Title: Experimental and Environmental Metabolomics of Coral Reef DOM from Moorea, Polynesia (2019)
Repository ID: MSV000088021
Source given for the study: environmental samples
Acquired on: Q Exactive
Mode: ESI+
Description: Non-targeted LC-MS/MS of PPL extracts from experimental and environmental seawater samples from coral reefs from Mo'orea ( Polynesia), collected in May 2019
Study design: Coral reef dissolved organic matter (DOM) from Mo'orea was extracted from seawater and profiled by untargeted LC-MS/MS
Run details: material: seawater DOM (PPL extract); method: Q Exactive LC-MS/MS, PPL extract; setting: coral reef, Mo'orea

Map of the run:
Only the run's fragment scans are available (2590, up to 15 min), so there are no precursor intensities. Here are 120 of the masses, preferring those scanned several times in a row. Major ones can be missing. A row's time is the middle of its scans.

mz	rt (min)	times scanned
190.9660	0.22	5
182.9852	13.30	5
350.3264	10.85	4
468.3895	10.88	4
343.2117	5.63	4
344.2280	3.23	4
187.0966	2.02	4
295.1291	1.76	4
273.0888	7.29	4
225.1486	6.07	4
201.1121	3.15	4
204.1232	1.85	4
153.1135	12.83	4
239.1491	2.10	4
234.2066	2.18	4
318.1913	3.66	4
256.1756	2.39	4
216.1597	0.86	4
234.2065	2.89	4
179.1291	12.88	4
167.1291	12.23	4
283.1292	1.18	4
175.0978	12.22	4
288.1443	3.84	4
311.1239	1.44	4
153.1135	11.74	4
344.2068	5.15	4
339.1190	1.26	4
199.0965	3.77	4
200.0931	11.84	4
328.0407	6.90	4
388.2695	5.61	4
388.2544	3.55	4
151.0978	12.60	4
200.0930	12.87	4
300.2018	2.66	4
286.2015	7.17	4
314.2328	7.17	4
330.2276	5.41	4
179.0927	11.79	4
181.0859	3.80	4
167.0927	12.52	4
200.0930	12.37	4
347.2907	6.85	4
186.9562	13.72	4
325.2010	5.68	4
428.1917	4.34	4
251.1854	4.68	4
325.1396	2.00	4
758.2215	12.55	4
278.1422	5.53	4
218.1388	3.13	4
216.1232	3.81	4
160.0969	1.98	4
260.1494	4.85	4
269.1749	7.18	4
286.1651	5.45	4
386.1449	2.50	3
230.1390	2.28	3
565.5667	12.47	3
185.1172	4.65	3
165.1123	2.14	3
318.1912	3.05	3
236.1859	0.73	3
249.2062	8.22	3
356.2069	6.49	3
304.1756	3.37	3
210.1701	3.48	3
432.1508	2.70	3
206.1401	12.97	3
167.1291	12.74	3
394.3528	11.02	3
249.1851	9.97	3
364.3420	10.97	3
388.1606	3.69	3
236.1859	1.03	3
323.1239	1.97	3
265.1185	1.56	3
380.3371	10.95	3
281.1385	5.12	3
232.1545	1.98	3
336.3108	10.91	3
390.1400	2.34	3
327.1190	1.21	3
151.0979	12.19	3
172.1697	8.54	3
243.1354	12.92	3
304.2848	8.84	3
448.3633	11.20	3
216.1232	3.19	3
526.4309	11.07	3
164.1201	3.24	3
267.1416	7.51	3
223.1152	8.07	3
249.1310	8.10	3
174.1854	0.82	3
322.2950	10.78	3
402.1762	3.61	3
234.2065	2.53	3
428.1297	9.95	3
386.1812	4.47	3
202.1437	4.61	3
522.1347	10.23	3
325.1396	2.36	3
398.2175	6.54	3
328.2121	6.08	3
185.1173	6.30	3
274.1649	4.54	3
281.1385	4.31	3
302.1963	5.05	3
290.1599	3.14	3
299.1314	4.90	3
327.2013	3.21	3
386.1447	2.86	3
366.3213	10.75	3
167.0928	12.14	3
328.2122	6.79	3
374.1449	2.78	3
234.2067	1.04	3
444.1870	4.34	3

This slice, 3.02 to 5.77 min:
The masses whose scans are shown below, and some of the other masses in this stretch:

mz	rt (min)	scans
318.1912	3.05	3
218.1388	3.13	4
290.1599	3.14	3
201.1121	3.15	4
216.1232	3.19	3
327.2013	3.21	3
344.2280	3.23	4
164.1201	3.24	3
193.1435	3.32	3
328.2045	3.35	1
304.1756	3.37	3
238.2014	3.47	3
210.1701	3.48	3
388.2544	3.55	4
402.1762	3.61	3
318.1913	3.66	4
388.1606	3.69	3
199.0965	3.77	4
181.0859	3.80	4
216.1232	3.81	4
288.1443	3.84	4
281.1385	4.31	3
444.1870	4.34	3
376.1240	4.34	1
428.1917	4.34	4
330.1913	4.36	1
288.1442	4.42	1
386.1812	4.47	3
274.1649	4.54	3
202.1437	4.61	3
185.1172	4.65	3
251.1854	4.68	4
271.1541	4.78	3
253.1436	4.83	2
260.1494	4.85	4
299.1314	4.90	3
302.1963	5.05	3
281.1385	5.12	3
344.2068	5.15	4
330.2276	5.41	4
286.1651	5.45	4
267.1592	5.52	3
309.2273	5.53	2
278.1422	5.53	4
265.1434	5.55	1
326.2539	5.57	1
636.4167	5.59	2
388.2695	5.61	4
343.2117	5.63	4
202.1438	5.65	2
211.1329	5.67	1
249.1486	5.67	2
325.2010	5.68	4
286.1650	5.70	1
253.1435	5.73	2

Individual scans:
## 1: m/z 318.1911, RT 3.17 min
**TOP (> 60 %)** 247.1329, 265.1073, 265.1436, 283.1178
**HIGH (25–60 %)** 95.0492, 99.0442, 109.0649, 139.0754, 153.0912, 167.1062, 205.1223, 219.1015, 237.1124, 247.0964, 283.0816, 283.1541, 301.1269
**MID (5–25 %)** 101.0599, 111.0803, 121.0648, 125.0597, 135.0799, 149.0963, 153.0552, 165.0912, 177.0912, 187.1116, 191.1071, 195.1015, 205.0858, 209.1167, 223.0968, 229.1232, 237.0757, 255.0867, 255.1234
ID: Ion C15H28NO6+, likely [M+NH4]+ of C15H24O6; structure open. (p = 0.85).
Assigned peaks: 283.1541 = C15H23O5+ | 265.1436 = C15H21O4+ | 255.1234 = C13H19O5+ | 247.1329 = C15H19O3+ | 237.1124 = C13H17O4+ | 229.1232 = C15H17O2+ | 223.0968 = C12H15O4+ | 219.1015 = C13H15O3+ | 209.1167 = C12H17O3+ | 205.1223 = C13H17O2+ | 205.0858 = C12H13O3+ | 191.1071 = C12H15O2+ | 187.1116 = C13H15O+ | 167.1062 = C10H15O2+ | 165.0912 = C10H13O2+ | 153.0912 = C9H13O2+ | 153.0552 = C8H9O3+ | 149.0963 = C10H13O+ | 139.0754 = C8H11O2+ | 135.0799 = C9H11O+ | 125.0597 = C7H9O2+ | 121.0648 = C8H9O+ | 111.0803 = C7H11O+ | 109.0649 = C7H9O+ | 101.0599 = C5H9O2+ | 99.0442 = C5H7O2+ | 95.0492 = C6H7O+

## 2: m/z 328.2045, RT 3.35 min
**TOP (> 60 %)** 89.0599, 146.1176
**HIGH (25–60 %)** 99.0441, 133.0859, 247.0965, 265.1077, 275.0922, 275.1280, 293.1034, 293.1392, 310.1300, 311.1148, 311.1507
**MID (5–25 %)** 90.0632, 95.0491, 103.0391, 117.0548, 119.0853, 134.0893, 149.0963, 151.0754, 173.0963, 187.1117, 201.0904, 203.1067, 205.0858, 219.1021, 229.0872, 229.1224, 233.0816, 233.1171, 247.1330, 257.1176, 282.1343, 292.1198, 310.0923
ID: Ion formula probably C14H31O8+. What was isolated is the M+1 isotope of that ion.

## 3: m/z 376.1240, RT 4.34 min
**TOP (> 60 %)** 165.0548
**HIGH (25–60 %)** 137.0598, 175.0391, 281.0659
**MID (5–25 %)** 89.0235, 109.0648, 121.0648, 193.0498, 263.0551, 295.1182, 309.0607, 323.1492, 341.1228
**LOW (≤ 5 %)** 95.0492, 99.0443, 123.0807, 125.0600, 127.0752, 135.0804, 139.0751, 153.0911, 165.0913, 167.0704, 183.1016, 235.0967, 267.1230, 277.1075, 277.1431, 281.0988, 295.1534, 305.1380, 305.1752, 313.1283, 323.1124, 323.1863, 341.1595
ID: Ion formula probably C15H22NO10+. (p = 0.82).
Assigned peaks: 309.0607 = C14H13O8+ | 281.0659 = C13H13O7+ | 263.0551 = C13H11O6+ | 193.0498 = C10H9O4+ | 175.0391 = C10H7O3+ | 165.0548 = C9H9O3+ | 137.0598 = C8H9O2+ | 121.0648 = C8H9O+ | 109.0648 = C7H9O+ | 89.0235 = C3H5O3+

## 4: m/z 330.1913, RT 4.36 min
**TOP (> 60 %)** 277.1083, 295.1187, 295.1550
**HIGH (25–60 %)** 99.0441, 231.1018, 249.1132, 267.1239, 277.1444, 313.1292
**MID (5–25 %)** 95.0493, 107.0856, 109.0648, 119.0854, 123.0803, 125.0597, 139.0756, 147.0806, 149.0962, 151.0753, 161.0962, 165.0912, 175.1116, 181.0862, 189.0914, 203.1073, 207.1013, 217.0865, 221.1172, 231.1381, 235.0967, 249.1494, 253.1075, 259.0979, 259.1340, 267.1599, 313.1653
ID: Ion C16H28NO6+, likely [M+NH4]+ of C16H24O6; structure open. (p = 0.97).
Assigned peaks: 313.1653 = C16H25O6+ | 295.1550 = C16H23O5+ | 277.1444 = C16H21O4+ | 267.1599 = C15H23O4+ | 267.1239 = C14H19O5+ | 259.1340 = C16H19O3+ | 253.1075 = C13H17O5+ | 249.1494 = C15H21O3+ | 249.1132 = C14H17O4+ | 235.0967 = C13H15O4+ | 231.1381 = C15H19O2+ | 231.1018 = C14H15O3+ | 221.1172 = C13H17O3+ | 217.0865 = C13H13O3+ | 203.1073 = C13H15O2+ | 181.0862 = C10H13O3+ | 175.1116 = C12H15O+ | 165.0912 = C10H13O2+ | 161.0962 = C11H13O+ | 151.0753 = C9H11O2+ | 149.0962 = C10H13O+ | 147.0806 = C10H11O+ | 139.0756 = C8H11O2+ | 125.0597 = C7H9O2+ | 119.0854 = C9H11+ | 109.0648 = C7H9O+ | 107.0856 = C8H11+ | 99.0441 = C5H7O2+ | 95.0493 = C6H7O+

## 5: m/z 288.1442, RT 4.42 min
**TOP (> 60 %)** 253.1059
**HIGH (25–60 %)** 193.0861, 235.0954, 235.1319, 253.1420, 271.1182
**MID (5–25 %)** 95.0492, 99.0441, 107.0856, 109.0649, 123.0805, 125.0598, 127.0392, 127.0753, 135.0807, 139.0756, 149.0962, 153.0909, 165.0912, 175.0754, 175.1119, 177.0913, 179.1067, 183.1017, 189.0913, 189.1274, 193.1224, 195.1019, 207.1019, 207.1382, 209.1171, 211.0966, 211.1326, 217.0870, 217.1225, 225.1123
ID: Ion C13H22NO6+, likely [M+NH4]+ of C13H18O6; structure open. (p = 0.99).
Assigned peaks: 271.1182 = C13H19O6+ | 225.1123 = C12H17O4+ | 217.0870 = C13H13O3+ | 211.1326 = C12H19O3+ | 211.0966 = C11H15O4+ | 209.1171 = C12H17O3+ | 207.1019 = C12H15O3+ | 195.1019 = C11H15O3+ | 193.1224 = C12H17O2+ | 193.0861 = C11H13O3+ | 189.0913 = C12H13O2+ | 183.1017 = C10H15O3+ | 179.1067 = C11H15O2+ | 177.0913 = C11H13O2+ | 175.1119 = C12H15O+ | 175.0754 = C11H11O2+ | 165.0912 = C10H13O2+ | 153.0909 = C9H13O2+ | 149.0962 = C10H13O+ | 139.0756 = C8H11O2+ | 135.0807 = C9H11O+ | 127.0753 = C7H11O2+ | 127.0392 = C6H7O3+ | 125.0598 = C7H9O2+ | 109.0649 = C7H9O+ | 107.0856 = C8H11+ | 99.0441 = C5H7O2+ | 95.0492 = C6H7O+

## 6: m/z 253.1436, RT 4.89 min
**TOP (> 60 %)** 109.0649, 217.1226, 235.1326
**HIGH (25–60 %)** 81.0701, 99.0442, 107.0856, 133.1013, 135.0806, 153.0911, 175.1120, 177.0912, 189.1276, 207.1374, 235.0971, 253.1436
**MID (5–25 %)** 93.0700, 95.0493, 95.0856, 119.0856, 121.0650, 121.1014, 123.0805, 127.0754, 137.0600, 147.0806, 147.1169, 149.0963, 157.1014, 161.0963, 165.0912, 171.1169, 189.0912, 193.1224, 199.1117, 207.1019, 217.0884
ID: The ion is C14H21O4+. A better scan would help confirm this. (p = 0.97).
Assigned peaks: 253.1436 = precursor | 235.1326 = C14H19O3+ | 217.1226 = C14H17O2+ | 207.1374 = C13H19O2+ | 207.1019 = C12H15O3+ | 199.1117 = C14H15O+ | 193.1224 = C12H17O2+ | 189.1276 = C13H17O+ | 189.0912 = C12H13O2+ | 177.0912 = C11H13O2+ | 175.1120 = C12H15O+ | 171.1169 = C13H15+ | 165.0912 = C10H13O2+ | 161.0963 = C11H13O+ | 157.1014 = C12H13+ | 153.0911 = C9H13O2+ | 149.0963 = C10H13O+ | 147.1169 = C11H15+ | 147.0806 = C10H11O+ | 137.0600 = C8H9O2+ | 135.0806 = C9H11O+ | 133.1013 = C10H13+ | 127.0754 = C7H11O2+ | 121.0650 = C8H9O+ | 119.0856 = C9H11+ | 109.0649 = C7H9O+ | 107.0856 = C8H11+ | 99.0442 = C5H7O2+ | 95.0856 = C7H11+ | 95.0493 = C6H7O+ | 93.0700 = C7H9+ | 81.0701 = C6H9+

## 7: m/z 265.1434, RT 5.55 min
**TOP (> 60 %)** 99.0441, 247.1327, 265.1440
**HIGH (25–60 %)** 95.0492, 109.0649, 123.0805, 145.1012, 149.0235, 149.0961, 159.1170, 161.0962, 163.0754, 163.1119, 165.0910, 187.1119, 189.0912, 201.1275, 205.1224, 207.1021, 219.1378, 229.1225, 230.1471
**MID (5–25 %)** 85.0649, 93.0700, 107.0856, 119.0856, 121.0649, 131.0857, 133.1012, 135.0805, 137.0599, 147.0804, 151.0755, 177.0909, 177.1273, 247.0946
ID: The ion is C15H21O4+. (p = 1.00).
Assigned peaks: 265.1440 = precursor | 247.1327 = C15H19O3+ | 229.1225 = C15H17O2+ | 219.1378 = C14H19O2+ | 207.1021 = C12H15O3+ | 205.1224 = C13H17O2+ | 201.1275 = C14H17O+ | 189.0912 = C12H13O2+ | 187.1119 = C13H15O+ | 177.1273 = C12H17O+ | 177.0909 = C11H13O2+ | 165.0910 = C10H13O2+ | 163.1119 = C11H15O+ | 163.0754 = C10H11O2+ | 161.0962 = C11H13O+ | 159.1170 = C12H15+ | 151.0755 = C9H11O2+ | 149.0961 = C10H13O+ | 149.0235 = C8H5O3+ | 147.0804 = C10H11O+ | 145.1012 = C11H13+ | 137.0599 = C8H9O2+ | 135.0805 = C9H11O+ | 133.1012 = C10H13+ | 131.0857 = C10H11+ | 121.0649 = C8H9O+ | 119.0856 = C9H11+ | 109.0649 = C7H9O+ | 107.0856 = C8H11+ | 99.0441 = C5H7O2+ | 95.0492 = C6H7O+ | 93.0700 = C7H9+ | 85.0649 = C5H9O+

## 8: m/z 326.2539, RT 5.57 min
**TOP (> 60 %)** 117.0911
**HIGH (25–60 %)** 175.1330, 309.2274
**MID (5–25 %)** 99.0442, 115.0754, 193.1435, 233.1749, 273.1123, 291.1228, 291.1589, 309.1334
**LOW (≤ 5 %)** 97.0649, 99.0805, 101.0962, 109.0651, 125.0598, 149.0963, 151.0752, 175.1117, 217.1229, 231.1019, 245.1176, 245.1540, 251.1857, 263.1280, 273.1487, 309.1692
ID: Tentatively PPG (5), CC(O)COC(C)COC(C)COC(C)COC(C)CO or a related isomer (C15H32O6, [M+NH4]+). (p = 0.54). Class: Organooxygen compounds.
Possible structures for C15H32O6 [M+NH4]+ (probability): PPG (5), CC(O)COC(C)COC(C)COC(C)COC(C)CO, p=0.32 | OCCCOCCCOCCCOCCCOCCCO, p=0.22 | CC(O)COCC(C)OCC(C)OCC(C)OCC(C)O (in silico), p=0.06 | CC(O)COC(C)COCC(C)OCC(C)OCC(C)O, p=0.04 | CC(O)COCC(C)OC(C)COCC(C)OC(C)CO, p=0.03 | not listed, p=0.33
Assigned peaks: 309.2274 = C15H33O6+ | 233.1749 = C12H25O4+ | 193.1435 = C9H21O4+ | 175.1330 = C9H19O3+ | 117.0911 = C6H13O2+ | 115.0754 = C6H11O2+ | 99.0805 = C6H11O+ | 99.0442 = C5H7O2+

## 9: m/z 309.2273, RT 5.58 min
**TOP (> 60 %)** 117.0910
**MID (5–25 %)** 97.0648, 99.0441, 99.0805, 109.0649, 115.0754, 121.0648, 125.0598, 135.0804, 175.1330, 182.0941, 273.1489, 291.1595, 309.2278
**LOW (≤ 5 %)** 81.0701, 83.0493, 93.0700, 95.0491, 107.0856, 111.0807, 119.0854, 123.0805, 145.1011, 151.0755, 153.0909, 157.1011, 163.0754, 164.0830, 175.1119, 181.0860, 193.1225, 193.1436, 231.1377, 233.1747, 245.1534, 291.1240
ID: Elutes with scan 8, and together they fit one molecule, C15H32O6, as [M+NH4]+ there and [M+H]+ here. The ion is then C15H33O6+.
Assigned peaks: 309.2278 = precursor | 175.1330 = C9H19O3+ | 151.0755 = C9H11O2+ | 135.0804 = C9H11O+ | 125.0598 = C7H9O2+ | 121.0648 = C8H9O+ | 117.0910 = C6H13O2+ | 115.0754 = C6H11O2+ | 109.0649 = C7H9O+ | 99.0805 = C6H11O+ | 99.0441 = C5H7O2+ | 97.0648 = C6H9O+

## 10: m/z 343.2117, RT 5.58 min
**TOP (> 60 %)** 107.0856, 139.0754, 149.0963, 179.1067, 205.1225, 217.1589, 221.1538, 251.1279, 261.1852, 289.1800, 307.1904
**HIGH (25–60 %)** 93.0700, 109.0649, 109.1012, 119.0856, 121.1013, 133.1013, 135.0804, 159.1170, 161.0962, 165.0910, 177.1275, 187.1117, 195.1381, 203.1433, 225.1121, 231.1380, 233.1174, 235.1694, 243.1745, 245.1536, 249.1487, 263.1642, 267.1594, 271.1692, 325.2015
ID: Ion C18H31O6+, likely [M+H]+ of C18H30O6; structure open. (p = 0.91).
Assigned peaks: 325.2015 = C18H29O5+ | 307.1904 = C18H27O4+ | 289.1800 = C18H25O3+ | 271.1692 = C18H23O2+ | 267.1594 = C15H23O4+ | 263.1642 = C16H23O3+ | 261.1852 = C17H25O2+ | 249.1487 = C15H21O3+ | 245.1536 = C16H21O2+ | 243.1745 = C17H23O+ | 235.1694 = C15H23O2+ | 231.1380 = C15H19O2+ | 225.1121 = C12H17O4+ | 221.1538 = C14H21O2+ | 217.1589 = C15H21O+ | 195.1381 = C12H19O2+ | 187.1117 = C13H15O+ | 179.1067 = C11H15O2+ | 177.1275 = C12H17O+ | 165.0910 = C10H13O2+ | 161.0962 = C11H13O+ | 159.1170 = C12H15+ | 149.0963 = C10H13O+ | 139.0754 = C8H11O2+ | 135.0804 = C9H11O+ | 133.1013 = C10H13+ | 119.0856 = C9H11+ | 109.1012 = C8H13+ | 109.0649 = C7H9O+ | 107.0856 = C8H11+ | 93.0700 = C7H9+

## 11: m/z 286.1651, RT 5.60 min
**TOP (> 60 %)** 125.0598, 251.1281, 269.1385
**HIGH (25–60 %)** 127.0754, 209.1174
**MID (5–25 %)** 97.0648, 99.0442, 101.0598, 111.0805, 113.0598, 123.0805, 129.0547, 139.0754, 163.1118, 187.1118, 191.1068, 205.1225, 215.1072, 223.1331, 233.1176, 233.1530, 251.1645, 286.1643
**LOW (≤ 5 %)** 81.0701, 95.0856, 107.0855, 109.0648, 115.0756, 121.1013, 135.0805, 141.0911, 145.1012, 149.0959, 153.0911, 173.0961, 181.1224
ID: Ion C14H24NO5+, likely [M+NH4]+ of C14H20O5; structure open. (p = 0.99).
Possible structures for C14H20O5 [M+NH4]+ (probability): CC1(C2CCC(C3(C)CCC(=O)O3)O2)CCC(=O)O1, p=0.47 | not listed, p=0.53
Assigned peaks: 286.1643 = precursor | 269.1385 = C14H21O5+ | 251.1281 = C14H19O4+ | 233.1176 = C14H17O3+ | 223.1331 = C13H19O3+ | 215.1072 = C14H15O2+ | 209.1174 = C12H17O3+ | 205.1225 = C13H17O2+ | 191.1068 = C12H15O2+ | 187.1118 = C13H15O+ | 173.0961 = C12H13O+ | 163.1118 = C11H15O+ | 141.0911 = C8H13O2+ | 139.0754 = C8H11O2+ | 129.0547 = C6H9O3+ | 127.0754 = C7H11O2+ | 125.0598 = C7H9O2+ | 113.0598 = C6H9O2+ | 111.0805 = C7H11O+ | 101.0598 = C5H9O2+ | 99.0442 = C5H7O2+ | 97.0648 = C6H9O+ | 95.0856 = C7H11+

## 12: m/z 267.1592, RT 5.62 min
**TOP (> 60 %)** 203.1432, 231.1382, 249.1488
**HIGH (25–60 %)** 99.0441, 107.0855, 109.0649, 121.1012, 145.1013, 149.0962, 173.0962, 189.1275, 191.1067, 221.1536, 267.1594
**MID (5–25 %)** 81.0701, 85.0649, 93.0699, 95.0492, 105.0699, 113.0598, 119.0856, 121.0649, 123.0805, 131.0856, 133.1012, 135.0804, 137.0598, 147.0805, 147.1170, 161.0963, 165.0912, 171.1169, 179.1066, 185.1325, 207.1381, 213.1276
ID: The ion is C15H23O4+. (p = 1.00).
Assigned peaks: 267.1594 = precursor | 249.1488 = C15H21O3+ | 231.1382 = C15H19O2+ | 221.1536 = C14H21O2+ | 213.1276 = C15H17O+ | 207.1381 = C13H19O2+ | 203.1432 = C14H19O+ | 191.1067 = C12H15O2+ | 189.1275 = C13H17O+ | 185.1325 = C14H17+ | 179.1066 = C11H15O2+ | 173.0962 = C12H13O+ | 171.1169 = C13H15+ | 165.0912 = C10H13O2+ | 161.0963 = C11H13O+ | 149.0962 = C10H13O+ | 147.1170 = C11H15+ | 147.0805 = C10H11O+ | 145.1013 = C11H13+ | 137.0598 = C8H9O2+ | 135.0804 = C9H11O+ | 133.1012 = C10H13+ | 131.0856 = C10H11+ | 121.0649 = C8H9O+ | 119.0856 = C9H11+ | 113.0598 = C6H9O2+ | 109.0649 = C7H9O+ | 107.0855 = C8H11+ | 105.0699 = C8H9+ | 99.0441 = C5H7O2+ | 95.0492 = C6H7O+ | 93.0699 = C7H9+ | 85.0649 = C5H9O+ | 81.0701 = C6H9+

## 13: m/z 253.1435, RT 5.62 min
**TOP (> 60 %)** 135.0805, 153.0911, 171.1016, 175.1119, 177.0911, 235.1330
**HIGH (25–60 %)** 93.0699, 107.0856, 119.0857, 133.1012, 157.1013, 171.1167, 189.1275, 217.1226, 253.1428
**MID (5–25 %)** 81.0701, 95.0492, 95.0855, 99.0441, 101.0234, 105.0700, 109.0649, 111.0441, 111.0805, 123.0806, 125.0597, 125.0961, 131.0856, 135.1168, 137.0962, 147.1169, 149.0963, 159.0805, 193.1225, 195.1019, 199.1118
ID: Ion C14H21O4+, likely [M+H]+ of C14H20O4; structure open. (p = 0.87).
Assigned peaks: 253.1428 = precursor | 235.1330 = C14H19O3+ | 217.1226 = C14H17O2+ | 199.1118 = C14H15O+ | 195.1019 = C11H15O3+ | 193.1225 = C12H17O2+ | 189.1275 = C13H17O+ | 177.0911 = C11H13O2+ | 175.1119 = C12H15O+ | 171.1167 = C13H15+ | 171.1016 = C9H15O3+ | 159.0805 = C11H11O+ | 157.1013 = C12H13+ | 153.0911 = C9H13O2+ | 149.0963 = C10H13O+ | 147.1169 = C11H15+ | 137.0962 = C9H13O+ | 135.1168 = C10H15+ | 135.0805 = C9H11O+ | 133.1012 = C10H13+ | 131.0856 = C10H11+ | 125.0961 = C8H13O+ | 125.0597 = C7H9O2+ | 119.0857 = C9H11+ | 111.0805 = C7H11O+ | 111.0441 = C6H7O2+ | 109.0649 = C7H9O+ | 107.0856 = C8H11+ | 105.0700 = C8H9+ | 101.0234 = C4H5O3+ | 99.0441 = C5H7O2+ | 95.0855 = C7H11+ | 95.0492 = C6H7O+ | 93.0699 = C7H9+ | 81.0701 = C6H9+

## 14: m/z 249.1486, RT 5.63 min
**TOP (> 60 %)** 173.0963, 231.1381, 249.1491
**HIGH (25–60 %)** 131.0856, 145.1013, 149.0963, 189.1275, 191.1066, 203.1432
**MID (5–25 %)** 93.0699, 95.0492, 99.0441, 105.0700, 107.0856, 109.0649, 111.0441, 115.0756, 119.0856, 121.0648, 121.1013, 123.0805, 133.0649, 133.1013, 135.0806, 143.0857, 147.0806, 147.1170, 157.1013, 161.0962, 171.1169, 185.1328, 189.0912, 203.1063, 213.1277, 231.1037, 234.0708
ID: The ion is C15H21O3+. (p = 1.00). Class: Prenol lipids.
Assigned peaks: 249.1491 = precursor | 231.1381 = C15H19O2+ | 213.1277 = C15H17O+ | 203.1432 = C14H19O+ | 203.1063 = C13H15O2+ | 191.1066 = C12H15O2+ | 189.1275 = C13H17O+ | 189.0912 = C12H13O2+ | 185.1328 = C14H17+ | 173.0963 = C12H13O+ | 171.1169 = C13H15+ | 161.0962 = C11H13O+ | 157.1013 = C12H13+ | 149.0963 = C10H13O+ | 147.1170 = C11H15+ | 147.0806 = C10H11O+ | 145.1013 = C11H13+ | 143.0857 = C11H11+ | 135.0806 = C9H11O+ | 133.1013 = C10H13+ | 133.0649 = C9H9O+ | 131.0856 = C10H11+ | 121.0648 = C8H9O+ | 119.0856 = C9H11+ | 115.0756 = C6H11O2+ | 111.0441 = C6H7O2+ | 109.0649 = C7H9O+ | 107.0856 = C8H11+ | 105.0700 = C8H9+ | 99.0441 = C5H7O2+ | 95.0492 = C6H7O+ | 93.0699 = C7H9+

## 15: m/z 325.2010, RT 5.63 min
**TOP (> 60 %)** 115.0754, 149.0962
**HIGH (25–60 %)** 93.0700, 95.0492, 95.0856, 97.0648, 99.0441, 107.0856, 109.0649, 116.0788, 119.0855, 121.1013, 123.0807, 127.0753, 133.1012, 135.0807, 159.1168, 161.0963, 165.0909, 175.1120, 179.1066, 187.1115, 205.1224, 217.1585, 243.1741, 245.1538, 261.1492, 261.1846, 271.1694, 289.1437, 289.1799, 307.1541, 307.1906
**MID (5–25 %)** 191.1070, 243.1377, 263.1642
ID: Appears at about the same time as scan 10, and together they fit one molecule, C18H30O6, as [M+H]+ there and [M+H-H2O]+ here. The ion is then C18H29O5+.
Assigned peaks: 307.1906 = C18H27O4+ | 289.1799 = C18H25O3+ | 271.1694 = C18H23O2+ | 263.1642 = C16H23O3+ | 261.1846 = C17H25O2+ | 261.1492 = C16H21O3+ | 245.1538 = C16H21O2+ | 243.1741 = C17H23O+ | 243.1377 = C16H19O2+ | 217.1585 = C15H21O+ | 205.1224 = C13H17O2+ | 191.1070 = C12H15O2+ | 179.1066 = C11H15O2+ | 175.1120 = C12H15O+ | 165.0909 = C10H13O2+ | 161.0963 = C11H13O+ | 159.1168 = C12H15+ | 149.0962 = C10H13O+ | 135.0807 = C9H11O+ | 133.1012 = C10H13+ | 127.0753 = C7H11O2+ | 119.0855 = C9H11+ | 115.0754 = C6H11O2+ | 109.0649 = C7H9O+ | 107.0856 = C8H11+ | 99.0441 = C5H7O2+ | 97.0648 = C6H9O+ | 95.0856 = C7H11+ | 95.0492 = C6H7O+ | 93.0700 = C7H9+

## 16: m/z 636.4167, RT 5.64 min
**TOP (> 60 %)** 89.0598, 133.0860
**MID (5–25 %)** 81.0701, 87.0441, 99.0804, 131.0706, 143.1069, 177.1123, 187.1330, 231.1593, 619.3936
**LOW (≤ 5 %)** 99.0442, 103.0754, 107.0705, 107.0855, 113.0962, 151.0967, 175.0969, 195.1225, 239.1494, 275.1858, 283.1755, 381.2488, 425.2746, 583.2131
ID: Ion C28H62NO14+, likely [M+NH4]+ of C28H58O14; structure open. (p = 0.99).
Assigned peaks: 239.1494 = C10H23O6+ | 231.1593 = C12H23O4+ | 195.1225 = C8H19O5+ | 187.1330 = C10H19O3+ | 177.1123 = C8H17O4+ | 143.1069 = C8H15O2+ | 133.0860 = C6H13O3+ | 131.0706 = C6H11O3+ | 99.0804 = C6H11O+ | 89.0598 = C4H9O2+ | 87.0441 = C4H7O2+ | 81.0701 = C6H9+

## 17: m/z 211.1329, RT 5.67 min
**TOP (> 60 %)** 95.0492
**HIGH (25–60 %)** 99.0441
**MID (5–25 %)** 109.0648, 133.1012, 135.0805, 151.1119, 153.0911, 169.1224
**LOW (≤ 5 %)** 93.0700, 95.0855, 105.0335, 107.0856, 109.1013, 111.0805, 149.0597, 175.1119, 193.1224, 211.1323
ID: The ion is C12H19O3+. (p = 1.00).
Assigned peaks: 211.1323 = precursor | 193.1224 = C12H17O2+ | 169.1224 = C10H17O2+ | 153.0911 = C9H13O2+ | 151.1119 = C10H15O+ | 135.0805 = C9H11O+ | 133.1012 = C10H13+ | 109.0648 = C7H9O+ | 99.0441 = C5H7O2+ | 95.0492 = C6H7O+ | 93.0700 = C7H9+

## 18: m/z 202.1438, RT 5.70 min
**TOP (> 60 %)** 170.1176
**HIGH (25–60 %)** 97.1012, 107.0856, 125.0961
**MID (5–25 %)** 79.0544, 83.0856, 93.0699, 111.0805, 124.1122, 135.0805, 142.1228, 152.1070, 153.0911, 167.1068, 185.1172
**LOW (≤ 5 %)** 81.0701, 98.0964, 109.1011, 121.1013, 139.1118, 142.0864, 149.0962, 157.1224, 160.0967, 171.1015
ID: Ion C10H20NO3+, likely [M+H]+ of C10H19NO3; structure open. (p = 0.99). Class: Fatty Acyls.
Possible structures for C10H19NO3 [M+H]+ (probability): methyl 9-amino-9-oxononanoate, COC(=O)CCCCCCCC(N)=O, p=0.42 | 10-amino-10-oxodecanoic acid, NC(=O)CCCCCCCCC(=O)O, p=0.03 | 8-amino-3,6-dimethyl-8-oxooctanoic acid, CC(CCC(C)CC(=O)O)CC(N)=O, p=0.03 | not listed, p=0.52
Assigned peaks: 185.1172 = C10H17O3+ | 171.1015 = C9H15O3+ | 170.1176 = C9H16NO2+ | 167.1068 = C10H15O2+ | 153.0911 = C9H13O2+ | 152.1070 = C9H14NO+ | 142.1228 = C8H16NO+ | 135.0805 = C9H11O+ | 125.0961 = C8H13O+ | 124.1122 = C8H14N+ | 111.0805 = C7H11O+ | 107.0856 = C8H11+ | 97.1012 = C7H13+ | 93.0699 = C7H9+ | 83.0856 = C6H11+ | 79.0544 = C6H7+

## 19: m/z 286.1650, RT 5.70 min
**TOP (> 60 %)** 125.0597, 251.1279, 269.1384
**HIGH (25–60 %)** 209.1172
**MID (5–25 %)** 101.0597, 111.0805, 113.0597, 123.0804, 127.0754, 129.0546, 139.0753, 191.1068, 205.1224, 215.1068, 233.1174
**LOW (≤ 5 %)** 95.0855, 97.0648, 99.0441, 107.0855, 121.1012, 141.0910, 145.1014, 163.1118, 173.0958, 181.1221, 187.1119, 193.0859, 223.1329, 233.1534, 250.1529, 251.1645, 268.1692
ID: Ion C14H24NO5+, likely [M+NH4]+ of C14H20O5; structure open. (p = 0.99).
Possible structures for C14H20O5 [M+NH4]+ (probability): CC1(C2CCC(C3(C)CCC(=O)O3)O2)CCC(=O)O1, p=0.47 | not listed, p=0.53
Assigned peaks: 269.1384 = C14H21O5+ | 251.1279 = C14H19O4+ | 233.1174 = C14H17O3+ | 223.1329 = C13H19O3+ | 215.1068 = C14H15O2+ | 209.1172 = C12H17O3+ | 205.1224 = C13H17O2+ | 191.1068 = C12H15O2+ | 187.1119 = C13H15O+ | 139.0753 = C8H11O2+ | 129.0546 = C6H9O3+ | 127.0754 = C7H11O2+ | 125.0597 = C7H9O2+ | 113.0597 = C6H9O2+ | 111.0805 = C7H11O+ | 101.0597 = C5H9O2+ | 97.0648 = C6H9O+

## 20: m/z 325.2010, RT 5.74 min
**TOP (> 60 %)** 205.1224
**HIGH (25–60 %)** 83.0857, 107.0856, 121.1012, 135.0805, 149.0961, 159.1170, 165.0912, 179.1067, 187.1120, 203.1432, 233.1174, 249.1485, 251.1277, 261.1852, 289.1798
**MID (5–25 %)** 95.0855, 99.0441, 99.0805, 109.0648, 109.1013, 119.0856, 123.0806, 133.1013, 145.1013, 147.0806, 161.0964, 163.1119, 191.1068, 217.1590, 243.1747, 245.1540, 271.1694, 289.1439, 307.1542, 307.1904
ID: Elutes with scan 10, and the two masses fit one molecule, C18H30O6, as [M+H]+ there and [M+H-H2O]+ here. So this ion is probably C18H29O5+.
Assigned peaks: 307.1904 = C18H27O4+ | 289.1798 = C18H25O3+ | 271.1694 = C18H23O2+ | 261.1852 = C17H25O2+ | 251.1277 = C14H19O4+ | 249.1485 = C15H21O3+ | 245.1540 = C16H21O2+ | 243.1747 = C17H23O+ | 217.1590 = C15H21O+ | 205.1224 = C13H17O2+ | 203.1432 = C14H19O+ | 191.1068 = C12H15O2+ | 179.1067 = C11H15O2+ | 165.0912 = C10H13O2+ | 163.1119 = C11H15O+ | 161.0964 = C11H13O+ | 159.1170 = C12H15+ | 149.0961 = C10H13O+ | 147.0806 = C10H11O+ | 145.1013 = C11H13+ | 135.0805 = C9H11O+ | 133.1013 = C10H13+ | 119.0856 = C9H11+ | 109.1013 = C8H13+ | 109.0648 = C7H9O+ | 107.0856 = C8H11+ | 99.0805 = C6H11O+ | 99.0441 = C5H7O2+ | 95.0855 = C7H11+ | 83.0857 = C6H11+

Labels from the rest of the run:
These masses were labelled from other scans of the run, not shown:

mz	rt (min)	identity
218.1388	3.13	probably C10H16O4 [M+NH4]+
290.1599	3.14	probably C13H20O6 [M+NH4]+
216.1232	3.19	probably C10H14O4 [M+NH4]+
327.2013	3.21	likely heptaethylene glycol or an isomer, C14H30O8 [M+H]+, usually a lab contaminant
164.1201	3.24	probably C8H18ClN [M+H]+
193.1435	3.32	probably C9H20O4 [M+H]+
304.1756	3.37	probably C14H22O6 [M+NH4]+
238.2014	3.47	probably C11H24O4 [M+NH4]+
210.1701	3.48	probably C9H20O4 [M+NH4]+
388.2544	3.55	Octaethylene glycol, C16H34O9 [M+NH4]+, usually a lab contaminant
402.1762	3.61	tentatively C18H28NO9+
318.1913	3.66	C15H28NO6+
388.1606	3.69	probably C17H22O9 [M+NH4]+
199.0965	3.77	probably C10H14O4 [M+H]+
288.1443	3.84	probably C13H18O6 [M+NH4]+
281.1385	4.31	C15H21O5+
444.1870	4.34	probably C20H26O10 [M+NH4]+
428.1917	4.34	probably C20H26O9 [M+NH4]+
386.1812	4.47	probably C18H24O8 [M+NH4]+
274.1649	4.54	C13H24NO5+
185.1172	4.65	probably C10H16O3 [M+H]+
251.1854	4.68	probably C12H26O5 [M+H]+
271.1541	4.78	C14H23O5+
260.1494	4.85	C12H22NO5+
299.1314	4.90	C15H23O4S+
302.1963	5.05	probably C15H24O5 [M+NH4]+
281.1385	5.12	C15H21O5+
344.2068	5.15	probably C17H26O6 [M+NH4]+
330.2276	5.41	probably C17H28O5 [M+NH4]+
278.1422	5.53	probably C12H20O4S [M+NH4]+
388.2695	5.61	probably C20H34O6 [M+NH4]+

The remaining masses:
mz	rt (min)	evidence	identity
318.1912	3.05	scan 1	probably C15H24O6 [M+NH4]+
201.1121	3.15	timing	probably [M+H]+ of the molecule that gives 218.1388 (C10H16O4)
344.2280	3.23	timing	probably [M+NH4]+ of the molecule that gives 327.2013 (likely heptaethylene glycol or an isomer), usually a lab contaminant
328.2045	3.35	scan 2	perhaps an isotope peak of C14H31O8+
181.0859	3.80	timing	probably [M+H-H2O]+ of the molecule that gives 199.0965 (C10H14O4)
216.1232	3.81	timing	probably [M+NH4]+ of the molecule that gives 199.0965 (C10H14O4)
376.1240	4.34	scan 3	tentatively C15H22NO10+
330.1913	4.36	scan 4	probably C16H24O6 [M+NH4]+
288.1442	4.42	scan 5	probably C13H18O6 [M+NH4]+
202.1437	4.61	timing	probably [M+NH4]+ of the molecule that gives 185.1172 (C10H16O3)
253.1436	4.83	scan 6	probably C14H21O4+
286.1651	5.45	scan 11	probably C14H20O5 [M+NH4]+
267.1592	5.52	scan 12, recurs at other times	C15H23O4+ (perhaps background, or a peak's tail)
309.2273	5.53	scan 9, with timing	probably [M+H]+ of the molecule that gives 326.2539 (tentatively PPG (5) or an isomer), usually a lab contaminant
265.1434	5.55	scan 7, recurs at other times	C15H21O4+ (perhaps background, or a peak's tail)
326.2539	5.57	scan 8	tentatively PPG (5) or an isomer, C15H32O6 [M+NH4]+, usually a lab contaminant
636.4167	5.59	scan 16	probably C28H58O14 [M+NH4]+, in a PEG-type series, so probably a contaminant
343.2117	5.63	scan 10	probably C18H30O6 [M+H]+
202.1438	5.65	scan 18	probably C10H19NO3 [M+H]+
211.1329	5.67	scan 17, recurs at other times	C12H19O3+ (perhaps background, or a peak's tail)
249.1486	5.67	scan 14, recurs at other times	C15H21O3+ (perhaps background, or a peak's tail)
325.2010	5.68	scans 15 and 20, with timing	probably [M+H-H2O]+ of the molecule that gives 343.2117 (C18H30O6)
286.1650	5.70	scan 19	probably C14H20O5 [M+NH4]+
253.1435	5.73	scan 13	probably C14H20O4 [M+H]+

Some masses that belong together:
- At 3.13 min, 2 masses probably come from one molecule, C10H16O4: 218.1388 [M+NH4]+ and 201.1121 [M+H]+.
- At 3.21 min, 2 masses probably come from one molecule, likely heptaethylene glycol or an isomer (C14H30O8), usually a lab contaminant: 327.2013 [M+H]+ and 344.2280 [M+NH4]+.
- At 3.77 min, 3 masses probably come from one molecule, C10H14O4: 199.0965 [M+H]+, 216.1232 [M+NH4]+ and 181.0859 [M+H-H2O]+.
- At 4.65 min, 2 masses probably come from one molecule, C10H16O3: 185.1172 [M+H]+ and 202.1437 [M+NH4]+.
- At 5.57 min, 2 masses probably come from one molecule, tentatively PPG (5) or an isomer (C15H32O6), usually a lab contaminant: 326.2539 [M+NH4]+ and 309.2273 [M+H]+.
- At 5.63 min, 2 masses probably come from one molecule, C18H30O6: 343.2117 [M+H]+ and 325.2010 [M+H-H2O]+.